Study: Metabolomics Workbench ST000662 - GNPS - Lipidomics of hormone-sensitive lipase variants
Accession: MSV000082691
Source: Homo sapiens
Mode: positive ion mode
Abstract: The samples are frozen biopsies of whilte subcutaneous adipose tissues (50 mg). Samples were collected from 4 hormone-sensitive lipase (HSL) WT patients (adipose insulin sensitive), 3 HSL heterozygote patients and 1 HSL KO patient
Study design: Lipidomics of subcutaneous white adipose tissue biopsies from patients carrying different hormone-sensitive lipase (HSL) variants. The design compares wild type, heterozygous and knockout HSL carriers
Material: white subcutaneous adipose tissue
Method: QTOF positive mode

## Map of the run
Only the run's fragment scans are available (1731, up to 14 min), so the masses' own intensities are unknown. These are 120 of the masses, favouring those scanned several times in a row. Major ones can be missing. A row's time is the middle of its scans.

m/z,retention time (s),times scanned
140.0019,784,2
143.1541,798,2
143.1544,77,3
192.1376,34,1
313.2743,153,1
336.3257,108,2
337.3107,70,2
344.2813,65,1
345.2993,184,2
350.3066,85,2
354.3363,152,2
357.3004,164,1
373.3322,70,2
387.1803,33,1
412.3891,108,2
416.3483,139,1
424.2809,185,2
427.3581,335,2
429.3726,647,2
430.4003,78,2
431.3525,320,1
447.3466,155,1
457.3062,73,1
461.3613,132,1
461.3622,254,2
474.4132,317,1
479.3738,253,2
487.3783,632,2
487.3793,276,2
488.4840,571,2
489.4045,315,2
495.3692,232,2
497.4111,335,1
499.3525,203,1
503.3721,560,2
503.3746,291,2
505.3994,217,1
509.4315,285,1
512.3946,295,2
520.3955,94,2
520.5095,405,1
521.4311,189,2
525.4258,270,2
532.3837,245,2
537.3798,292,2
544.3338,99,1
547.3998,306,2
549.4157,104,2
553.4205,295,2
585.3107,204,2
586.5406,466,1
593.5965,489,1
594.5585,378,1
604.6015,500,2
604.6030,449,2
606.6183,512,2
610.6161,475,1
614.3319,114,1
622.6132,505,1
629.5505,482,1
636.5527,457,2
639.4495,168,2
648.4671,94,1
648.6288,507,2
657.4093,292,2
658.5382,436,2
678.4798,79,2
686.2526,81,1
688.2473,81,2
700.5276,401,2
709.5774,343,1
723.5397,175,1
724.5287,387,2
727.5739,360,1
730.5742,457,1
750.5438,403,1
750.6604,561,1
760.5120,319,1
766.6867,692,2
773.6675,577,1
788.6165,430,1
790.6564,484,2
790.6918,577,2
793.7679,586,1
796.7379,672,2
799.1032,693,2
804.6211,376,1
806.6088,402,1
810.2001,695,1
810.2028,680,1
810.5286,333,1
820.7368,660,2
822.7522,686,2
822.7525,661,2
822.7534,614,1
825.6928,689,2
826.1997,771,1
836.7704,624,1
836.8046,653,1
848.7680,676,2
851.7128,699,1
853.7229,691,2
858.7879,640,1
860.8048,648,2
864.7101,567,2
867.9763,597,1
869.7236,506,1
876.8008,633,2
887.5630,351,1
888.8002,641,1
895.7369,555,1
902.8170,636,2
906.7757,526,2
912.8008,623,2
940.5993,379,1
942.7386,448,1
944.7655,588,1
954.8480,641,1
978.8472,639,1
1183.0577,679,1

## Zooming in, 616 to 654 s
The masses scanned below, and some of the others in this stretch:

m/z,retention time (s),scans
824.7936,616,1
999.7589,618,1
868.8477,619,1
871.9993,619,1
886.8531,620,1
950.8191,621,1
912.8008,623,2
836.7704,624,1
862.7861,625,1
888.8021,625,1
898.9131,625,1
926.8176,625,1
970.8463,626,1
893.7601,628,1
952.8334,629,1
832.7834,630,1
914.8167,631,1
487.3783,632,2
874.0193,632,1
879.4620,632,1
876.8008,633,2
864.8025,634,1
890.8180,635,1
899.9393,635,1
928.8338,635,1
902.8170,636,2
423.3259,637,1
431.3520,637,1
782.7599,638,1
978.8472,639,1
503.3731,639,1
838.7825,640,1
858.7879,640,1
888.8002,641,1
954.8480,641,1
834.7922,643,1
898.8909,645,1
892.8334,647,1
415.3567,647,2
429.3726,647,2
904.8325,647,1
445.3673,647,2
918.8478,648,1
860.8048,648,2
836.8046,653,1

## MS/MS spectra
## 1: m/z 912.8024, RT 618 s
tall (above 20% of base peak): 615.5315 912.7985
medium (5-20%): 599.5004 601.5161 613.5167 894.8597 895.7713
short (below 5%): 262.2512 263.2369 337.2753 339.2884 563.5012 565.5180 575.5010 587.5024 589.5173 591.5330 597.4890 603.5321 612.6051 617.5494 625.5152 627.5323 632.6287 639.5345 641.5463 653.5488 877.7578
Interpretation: triacylglycerol; TG 55:5; C58H102O6; [M+NH4]+.
Peaks:
  563.5012 C36H67O4+
  589.5173 C38H69O4+
  591.5330 C38H71O4+
  601.5161 C39H69O4+
  613.5167 C40H69O4+
  617.5494 C40H73O4+
  627.5323 C41H71O4+
  639.5345 C42H71O4+
  653.5488 C43H73O4+
  895.7713 C58H103O6+
  912.7985 C58H106NO6+ precursor

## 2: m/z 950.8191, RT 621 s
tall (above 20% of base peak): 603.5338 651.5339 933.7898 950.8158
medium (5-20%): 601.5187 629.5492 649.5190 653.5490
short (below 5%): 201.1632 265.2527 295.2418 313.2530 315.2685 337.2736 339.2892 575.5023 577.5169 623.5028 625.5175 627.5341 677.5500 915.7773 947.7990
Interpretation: triacylglycerol; TG 58:7; C61H104O6; [M+NH4]+.
Peaks:
  313.2530 C22H33O+
  339.2892 C21H39O3+
  577.5169 C37H69O4+
  601.5187 C39H69O4+
  603.5338 C39H71O4+
  629.5492 C41H73O4+
  649.5190 C43H69O4+
  651.5339 C43H71O4+
  653.5490 C43H73O4+
  677.5500 C45H73O4+
  915.7773 C61H103O5+
  933.7898 C61H105O6+
  950.8158 C61H108NO6+ precursor

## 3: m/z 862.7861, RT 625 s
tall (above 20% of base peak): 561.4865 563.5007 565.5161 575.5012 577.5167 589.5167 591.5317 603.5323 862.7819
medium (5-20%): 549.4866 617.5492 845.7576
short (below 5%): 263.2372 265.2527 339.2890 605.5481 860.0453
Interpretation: Lipid: TG 51:2 (C54H100O6, [M+NH4]+). Sum composition; the individual chains are not resolved.
Peaks:
  265.2527 C18H33O+
  549.4866 C35H65O4+
  561.4865 C36H65O4+
  563.5007 C36H67O4+
  575.5012 C37H67O4+
  577.5167 C37H69O4+
  589.5167 C38H69O4+
  603.5323 C39H71O4+
  617.5492 C40H73O4+
  845.7576 C54H101O6+
  862.7819 C54H104NO6+ precursor

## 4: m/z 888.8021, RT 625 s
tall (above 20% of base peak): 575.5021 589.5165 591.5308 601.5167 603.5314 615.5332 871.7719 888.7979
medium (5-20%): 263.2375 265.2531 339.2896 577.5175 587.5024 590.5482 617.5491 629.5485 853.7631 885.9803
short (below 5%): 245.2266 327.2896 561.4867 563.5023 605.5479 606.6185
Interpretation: [M+NH4]+ of TG 53:3, C56H102O6 (rule-based lipid annotation).
Peaks:
  263.2375 C18H31O+
  265.2531 C18H33O+
  339.2896 C21H39O3+
  563.5023 C36H67O4+
  575.5021 C37H67O4+
  577.5175 C37H69O4+
  587.5024 C38H67O4+
  589.5165 C38H69O4+
  590.5482 C38H72NO3+
  601.5167 C39H69O4+
  615.5332 C40H71O4+
  617.5491 C40H73O4+
  629.5485 C41H73O4+
  853.7631 C56H101O5+
  871.7719 C56H103O6+
  888.7979 C56H106NO6+ precursor

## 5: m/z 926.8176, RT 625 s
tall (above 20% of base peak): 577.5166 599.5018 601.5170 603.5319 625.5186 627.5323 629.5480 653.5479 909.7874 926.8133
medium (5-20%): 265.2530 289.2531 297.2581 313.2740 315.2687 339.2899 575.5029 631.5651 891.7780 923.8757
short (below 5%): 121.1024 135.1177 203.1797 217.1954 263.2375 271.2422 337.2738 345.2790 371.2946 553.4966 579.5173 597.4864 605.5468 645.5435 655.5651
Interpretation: Lipid: TG 56:5 (C59H104O6, [M+NH4]+).
Peaks:
  265.2530 C18H33O+
  289.2531 C20H33O+
  297.2581 C22H33+
  313.2740 C19H37O3+
  315.2687 C22H35O+
  339.2899 C21H39O3+
  575.5029 C37H67O4+
  577.5166 C37H69O4+
  599.5018 C39H67O4+
  601.5170 C39H69O4+
  603.5319 C39H71O4+
  625.5186 C41H69O4+
  627.5323 C41H71O4+
  629.5480 C41H73O4+
  631.5651 C41H75O4+
  653.5479 C43H73O4+
  891.7780 C59H103O5+
  909.7874 C59H105O6+
  926.8133 C59H108NO6+ precursor

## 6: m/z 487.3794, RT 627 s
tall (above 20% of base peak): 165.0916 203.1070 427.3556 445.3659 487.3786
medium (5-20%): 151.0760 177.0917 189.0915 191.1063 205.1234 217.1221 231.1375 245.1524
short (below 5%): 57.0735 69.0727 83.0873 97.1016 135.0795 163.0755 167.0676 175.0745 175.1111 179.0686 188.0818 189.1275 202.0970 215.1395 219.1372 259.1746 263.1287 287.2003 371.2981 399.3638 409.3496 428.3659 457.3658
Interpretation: Ion formula C31H51O4+; adduct and structure open. Confidence 1.00.
Peaks:
  151.0760 C9H11O2+
  165.0916 C10H13O2+
  177.0917 C11H13O2+
  189.0915 C12H13O2+
  189.1275 C13H17O+
  191.1063 C12H15O2+
  203.1070 C13H15O2+
  205.1234 C13H17O2+
  217.1221 C14H17O2+
  231.1375 C15H19O2+
  263.1287 C15H19O4+
  427.3556 C29H47O2+
  445.3659 C29H49O3+
  487.3786 C31H51O4+ precursor

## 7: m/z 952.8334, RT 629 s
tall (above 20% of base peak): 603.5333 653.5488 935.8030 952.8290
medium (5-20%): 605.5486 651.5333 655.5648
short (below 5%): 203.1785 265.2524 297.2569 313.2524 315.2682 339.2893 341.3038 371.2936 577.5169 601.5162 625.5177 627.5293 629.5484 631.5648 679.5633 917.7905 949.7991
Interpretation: [M+NH4]+ of TG 58:6, C61H106O6 (rule-based lipid annotation).
Peaks:
  297.2569 C22H33+
  315.2682 C22H35O+
  339.2893 C21H39O3+
  603.5333 C39H71O4+
  605.5486 C39H73O4+
  625.5177 C41H69O4+
  631.5648 C41H75O4+
  651.5333 C43H71O4+
  653.5488 C43H73O4+
  655.5648 C43H75O4+
  679.5633 C45H75O4+
  935.8030 C61H107O6+
  952.8290 C61H110NO6+ precursor

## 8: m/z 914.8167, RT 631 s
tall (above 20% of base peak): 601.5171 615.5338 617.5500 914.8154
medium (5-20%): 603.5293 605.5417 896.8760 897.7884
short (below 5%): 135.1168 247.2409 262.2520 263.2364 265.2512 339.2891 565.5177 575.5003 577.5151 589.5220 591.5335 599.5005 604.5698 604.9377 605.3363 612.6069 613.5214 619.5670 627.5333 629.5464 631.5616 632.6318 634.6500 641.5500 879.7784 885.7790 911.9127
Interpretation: triacylglycerol; TG 55:4; C58H104O6; [M+NH4]+.
Peaks:
  247.2409 C18H31+
  339.2891 C21H39O3+
  591.5335 C38H71O4+
  599.5005 C39H67O4+
  601.5171 C39H69O4+
  604.5698 C39H74NO3+
  605.5417 C38H71NO4+•
  613.5214 C40H69O4+
  615.5338 C40H71O4+
  617.5500 C40H73O4+
  619.5670 C40H75O4+
  627.5333 C41H71O4+
  641.5500 C42H73O4+
  879.7784 C58H103O5+
  897.7884 C58H105O6+
  914.8154 C58H108NO6+ precursor

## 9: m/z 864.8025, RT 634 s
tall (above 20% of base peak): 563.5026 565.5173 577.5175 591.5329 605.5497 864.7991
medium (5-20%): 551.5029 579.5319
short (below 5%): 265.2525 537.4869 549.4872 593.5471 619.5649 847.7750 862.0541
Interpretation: Level 3: TG 51:1 | C54H102O6 | [M+NH4]+.
Peaks:
  551.5029 C35H67O4+
  563.5026 C36H67O4+
  565.5173 C36H69O4+
  577.5175 C37H69O4+
  579.5319 C37H71O4+
  591.5329 C38H71O4+
  605.5497 C39H73O4+
  864.7991 C54H106NO6+ precursor

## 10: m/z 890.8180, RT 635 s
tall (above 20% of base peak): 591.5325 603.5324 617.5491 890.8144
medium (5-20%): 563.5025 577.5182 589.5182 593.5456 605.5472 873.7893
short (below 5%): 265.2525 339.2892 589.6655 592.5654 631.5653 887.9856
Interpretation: [M+NH4]+ of TG 53:2, C56H104O6 (rule-based lipid annotation).
Peaks:
  265.2525 C18H33O+
  563.5025 C36H67O4+
  577.5182 C37H69O4+
  589.5182 C38H69O4+
  591.5325 C38H71O4+
  603.5324 C39H71O4+
  617.5491 C40H73O4+
  873.7893 C56H105O6+
  890.8144 C56H108NO6+ precursor

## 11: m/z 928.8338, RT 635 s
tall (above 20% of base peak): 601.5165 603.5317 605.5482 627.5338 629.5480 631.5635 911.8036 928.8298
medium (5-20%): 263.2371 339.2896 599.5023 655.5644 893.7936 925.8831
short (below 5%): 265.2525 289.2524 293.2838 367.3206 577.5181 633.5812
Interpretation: triacylglycerol; TG 56:4; C59H106O6; [M+NH4]+.
Peaks:
  263.2371 C18H31O+
  265.2525 C18H33O+
  339.2896 C21H39O3+
  577.5181 C37H69O4+
  599.5023 C39H67O4+
  601.5165 C39H69O4+
  603.5317 C39H71O4+
  605.5482 C39H73O4+
  627.5338 C41H71O4+
  629.5480 C41H73O4+
  631.5635 C41H75O4+
  655.5644 C43H75O4+
  893.7936 C59H105O5+
  911.8036 C59H107O6+
  928.8298 C59H110NO6+ precursor

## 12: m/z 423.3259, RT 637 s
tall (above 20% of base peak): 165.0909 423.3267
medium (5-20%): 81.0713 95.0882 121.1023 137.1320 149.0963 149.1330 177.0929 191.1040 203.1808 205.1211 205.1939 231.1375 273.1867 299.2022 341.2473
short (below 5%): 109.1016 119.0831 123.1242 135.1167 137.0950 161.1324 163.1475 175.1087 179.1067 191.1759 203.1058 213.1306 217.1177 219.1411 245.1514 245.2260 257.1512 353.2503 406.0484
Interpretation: Ion formula C29H43O2+; adduct and structure open. Confidence 1.00.
Peaks:
  109.1016 C8H13+
  137.1320 C10H17+
  149.0963 C10H13O+
  149.1330 C11H17+
  161.1324 C12H17+
  163.1475 C12H19+
  165.0909 C10H13O2+
  179.1067 C11H15O2+
  203.1058 C13H15O2+
  203.1808 C15H23+
  231.1375 C15H19O2+
  245.2260 C18H29+
  273.1867 C18H25O2+
  299.2022 C20H27O2+
  341.2473 C23H33O2+
  423.3267 C29H43O2+ precursor

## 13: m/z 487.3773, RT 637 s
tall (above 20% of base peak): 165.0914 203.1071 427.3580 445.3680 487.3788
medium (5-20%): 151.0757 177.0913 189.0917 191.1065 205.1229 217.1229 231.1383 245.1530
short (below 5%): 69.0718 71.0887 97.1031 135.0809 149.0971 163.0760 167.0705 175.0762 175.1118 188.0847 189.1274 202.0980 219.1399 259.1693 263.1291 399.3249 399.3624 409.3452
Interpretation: Ion formula C31H51O4+; adduct and structure open. Confidence 1.00. Likely class: Prenol lipids.
Peaks:
  151.0757 C9H11O2+
  165.0914 C10H13O2+
  175.0762 C11H11O2+
  177.0913 C11H13O2+
  189.0917 C12H13O2+
  191.1065 C12H15O2+
  203.1071 C13H15O2+
  205.1229 C13H17O2+
  217.1229 C14H17O2+
  231.1383 C15H19O2+
  245.1530 C16H21O2+
  427.3580 C29H47O2+
  445.3680 C29H49O3+
  487.3788 C31H51O4+ precursor

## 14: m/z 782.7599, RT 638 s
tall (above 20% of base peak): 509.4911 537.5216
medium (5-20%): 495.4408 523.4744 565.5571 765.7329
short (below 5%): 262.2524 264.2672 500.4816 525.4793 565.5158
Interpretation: Likely formula C49H96O5 ([M+NH4]+, ion C49H100NO5+). Confidence 0.98.
Peaks:
  509.4911 C33H65O3+
  537.5216 C35H69O3+
  565.5571 C37H73O3+
  765.7329 C49H97O5+

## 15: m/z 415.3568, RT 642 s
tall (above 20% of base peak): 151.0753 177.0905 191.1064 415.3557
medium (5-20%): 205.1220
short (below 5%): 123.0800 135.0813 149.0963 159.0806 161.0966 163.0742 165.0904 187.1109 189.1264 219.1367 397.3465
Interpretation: Ion formula C28H47O2+; adduct and structure open. Confidence 0.99.
Peaks:
  149.0963 C10H13O+
  151.0753 C9H11O2+
  165.0904 C10H13O2+
  177.0905 C11H13O2+
  191.1064 C12H15O2+
  205.1220 C13H17O2+
  397.3465 C28H45O+
  415.3557 C28H47O2+ precursor

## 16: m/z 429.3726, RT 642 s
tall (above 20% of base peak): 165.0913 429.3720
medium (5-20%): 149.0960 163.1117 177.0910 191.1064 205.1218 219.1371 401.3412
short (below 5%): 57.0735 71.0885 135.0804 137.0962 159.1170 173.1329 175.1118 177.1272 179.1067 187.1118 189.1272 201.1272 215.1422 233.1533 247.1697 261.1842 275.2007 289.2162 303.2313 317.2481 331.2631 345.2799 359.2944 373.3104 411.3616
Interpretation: Ion formula C29H49O2+; adduct and structure open. Confidence 0.99. Likely class: Prenol lipids.
Peaks:
  137.0962 C9H13O+
  149.0960 C10H13O+
  163.1117 C11H15O+
  165.0913 C10H13O2+
  175.1118 C12H15O+
  177.0910 C11H13O2+
  191.1064 C12H15O2+
  201.1272 C14H17O+
  205.1218 C13H17O2+
  219.1371 C14H19O2+
  233.1533 C15H21O2+
  275.2007 C18H27O2+
  289.2162 C19H29O2+
  303.2313 C20H31O2+
  401.3412 C27H45O2+
  411.3616 C29H47O+
  429.3720 C29H49O2+ precursor

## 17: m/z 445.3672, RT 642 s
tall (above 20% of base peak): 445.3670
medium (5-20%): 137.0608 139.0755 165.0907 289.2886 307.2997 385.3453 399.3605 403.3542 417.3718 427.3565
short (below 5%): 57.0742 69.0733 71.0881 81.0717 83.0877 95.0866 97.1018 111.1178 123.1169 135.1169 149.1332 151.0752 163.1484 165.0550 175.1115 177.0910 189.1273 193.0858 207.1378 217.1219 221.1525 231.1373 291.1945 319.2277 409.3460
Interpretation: Ion formula C29H49O3+; adduct and structure open. Confidence 0.98.
Peaks:
  97.1018 C7H13+
  111.1178 C8H15+
  123.1169 C9H15+
  135.1169 C10H15+
  137.0608 C8H9O2+
  139.0755 C8H11O2+
  149.1332 C11H17+
  151.0752 C9H11O2+
  163.1484 C12H19+
  165.0550 C9H9O3+
  165.0907 C10H13O2+
  175.1115 C12H15O+
  177.0910 C11H13O2+
  189.1273 C13H17O+
  193.0858 C11H13O3+
  207.1378 C13H19O2+
  217.1219 C14H17O2+
  231.1373 C15H19O2+
  289.2886 C21H37+
  291.1945 C18H27O3+
  307.2997 C21H39O+
  319.2277 C20H31O3+
  385.3453 C27H45O+
  399.3605 C28H47O+
  409.3460 C29H45O+
  417.3718 C28H49O2+
  427.3565 C29H47O2+
  445.3670 C29H49O3+ precursor

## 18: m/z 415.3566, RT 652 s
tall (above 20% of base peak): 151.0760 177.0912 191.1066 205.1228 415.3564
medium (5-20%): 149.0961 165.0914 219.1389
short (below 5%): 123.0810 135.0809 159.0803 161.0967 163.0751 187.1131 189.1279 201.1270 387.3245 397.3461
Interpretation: Ion formula C28H47O2+; adduct and structure open. Confidence 0.99.
Peaks:
  135.0809 C9H11O+
  149.0961 C10H13O+
  151.0760 C9H11O2+
  165.0914 C10H13O2+
  177.0912 C11H13O2+
  191.1066 C12H15O2+
  205.1228 C13H17O2+
  219.1389 C14H19O2+
  415.3564 C28H47O2+ precursor

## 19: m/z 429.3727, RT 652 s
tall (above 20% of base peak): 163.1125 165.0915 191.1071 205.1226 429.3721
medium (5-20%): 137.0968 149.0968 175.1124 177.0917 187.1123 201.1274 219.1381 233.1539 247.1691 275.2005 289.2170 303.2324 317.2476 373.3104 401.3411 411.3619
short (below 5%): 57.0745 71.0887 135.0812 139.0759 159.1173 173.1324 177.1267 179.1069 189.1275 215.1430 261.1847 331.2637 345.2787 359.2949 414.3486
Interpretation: Ion formula C29H49O2+; adduct and structure open. Confidence 0.99.
Peaks:
  135.0812 C9H11O+
  137.0968 C9H13O+
  149.0968 C10H13O+
  159.1173 C12H15+
  163.1125 C11H15O+
  165.0915 C10H13O2+
  175.1124 C12H15O+
  177.0917 C11H13O2+
  187.1123 C13H15O+
  189.1275 C13H17O+
  191.1071 C12H15O2+
  201.1274 C14H17O+
  205.1226 C13H17O2+
  215.1430 C15H19O+
  219.1381 C14H19O2+
  233.1539 C15H21O2+
  247.1691 C16H23O2+
  261.1847 C17H25O2+
  275.2005 C18H27O2+
  289.2170 C19H29O2+
  303.2324 C20H31O2+
  317.2476 C21H33O2+
  331.2637 C22H35O2+
  373.3104 C25H41O2+
  401.3411 C27H45O2+
  411.3619 C29H47O+
  429.3721 C29H49O2+ precursor

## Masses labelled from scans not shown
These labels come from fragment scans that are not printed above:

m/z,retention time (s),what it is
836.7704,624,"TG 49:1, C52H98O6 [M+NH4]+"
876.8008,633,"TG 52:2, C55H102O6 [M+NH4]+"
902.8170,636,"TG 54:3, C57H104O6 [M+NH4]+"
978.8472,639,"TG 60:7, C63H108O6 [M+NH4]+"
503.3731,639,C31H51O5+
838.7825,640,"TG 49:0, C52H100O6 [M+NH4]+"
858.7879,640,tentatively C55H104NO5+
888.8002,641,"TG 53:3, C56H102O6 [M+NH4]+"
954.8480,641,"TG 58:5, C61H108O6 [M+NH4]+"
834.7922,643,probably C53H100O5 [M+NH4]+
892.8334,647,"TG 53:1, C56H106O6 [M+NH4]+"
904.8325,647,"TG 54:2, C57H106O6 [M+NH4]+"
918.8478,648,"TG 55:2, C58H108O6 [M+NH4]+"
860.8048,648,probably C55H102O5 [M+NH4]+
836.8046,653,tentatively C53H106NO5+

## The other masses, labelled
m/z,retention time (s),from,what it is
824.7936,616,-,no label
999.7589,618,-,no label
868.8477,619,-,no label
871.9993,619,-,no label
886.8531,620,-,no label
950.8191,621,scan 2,"TG 58:7, C61H104O6 [M+NH4]+"
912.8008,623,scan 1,"TG 55:5, C58H102O6 [M+NH4]+"
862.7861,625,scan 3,"TG 51:2, C54H100O6 [M+NH4]+"
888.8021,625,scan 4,"TG 53:3, C56H102O6 [M+NH4]+"
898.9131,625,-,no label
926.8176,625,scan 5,"TG 56:5, C59H104O6 [M+NH4]+"
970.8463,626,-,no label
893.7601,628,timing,probably [M+Na]+ of the molecule that gives 888.8021 (TG 53:3)
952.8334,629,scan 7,"TG 58:6, C61H106O6 [M+NH4]+"
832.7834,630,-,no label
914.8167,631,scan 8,"TG 55:4, C58H104O6 [M+NH4]+"
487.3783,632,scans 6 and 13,C31H51O4+
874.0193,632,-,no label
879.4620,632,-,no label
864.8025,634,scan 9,"TG 51:1, C54H102O6 [M+NH4]+"
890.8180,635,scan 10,"TG 53:2, C56H104O6 [M+NH4]+"
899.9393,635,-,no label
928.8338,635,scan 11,"TG 56:4, C59H106O6 [M+NH4]+"
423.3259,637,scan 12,C29H43O2+
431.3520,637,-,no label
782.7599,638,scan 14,probably C49H96O5 [M+NH4]+
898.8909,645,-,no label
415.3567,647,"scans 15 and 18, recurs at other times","C28H47O2+ (perhaps background, or a peak's tail)"
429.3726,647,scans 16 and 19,C29H49O2+
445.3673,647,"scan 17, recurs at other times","C29H49O3+ (perhaps background, or a peak's tail)"

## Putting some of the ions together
- At 625 s, 2 masses probably come from one molecule, TG 53:3 (C56H102O6): 888.8021 [M+NH4]+ and 893.7601 [M+Na]+.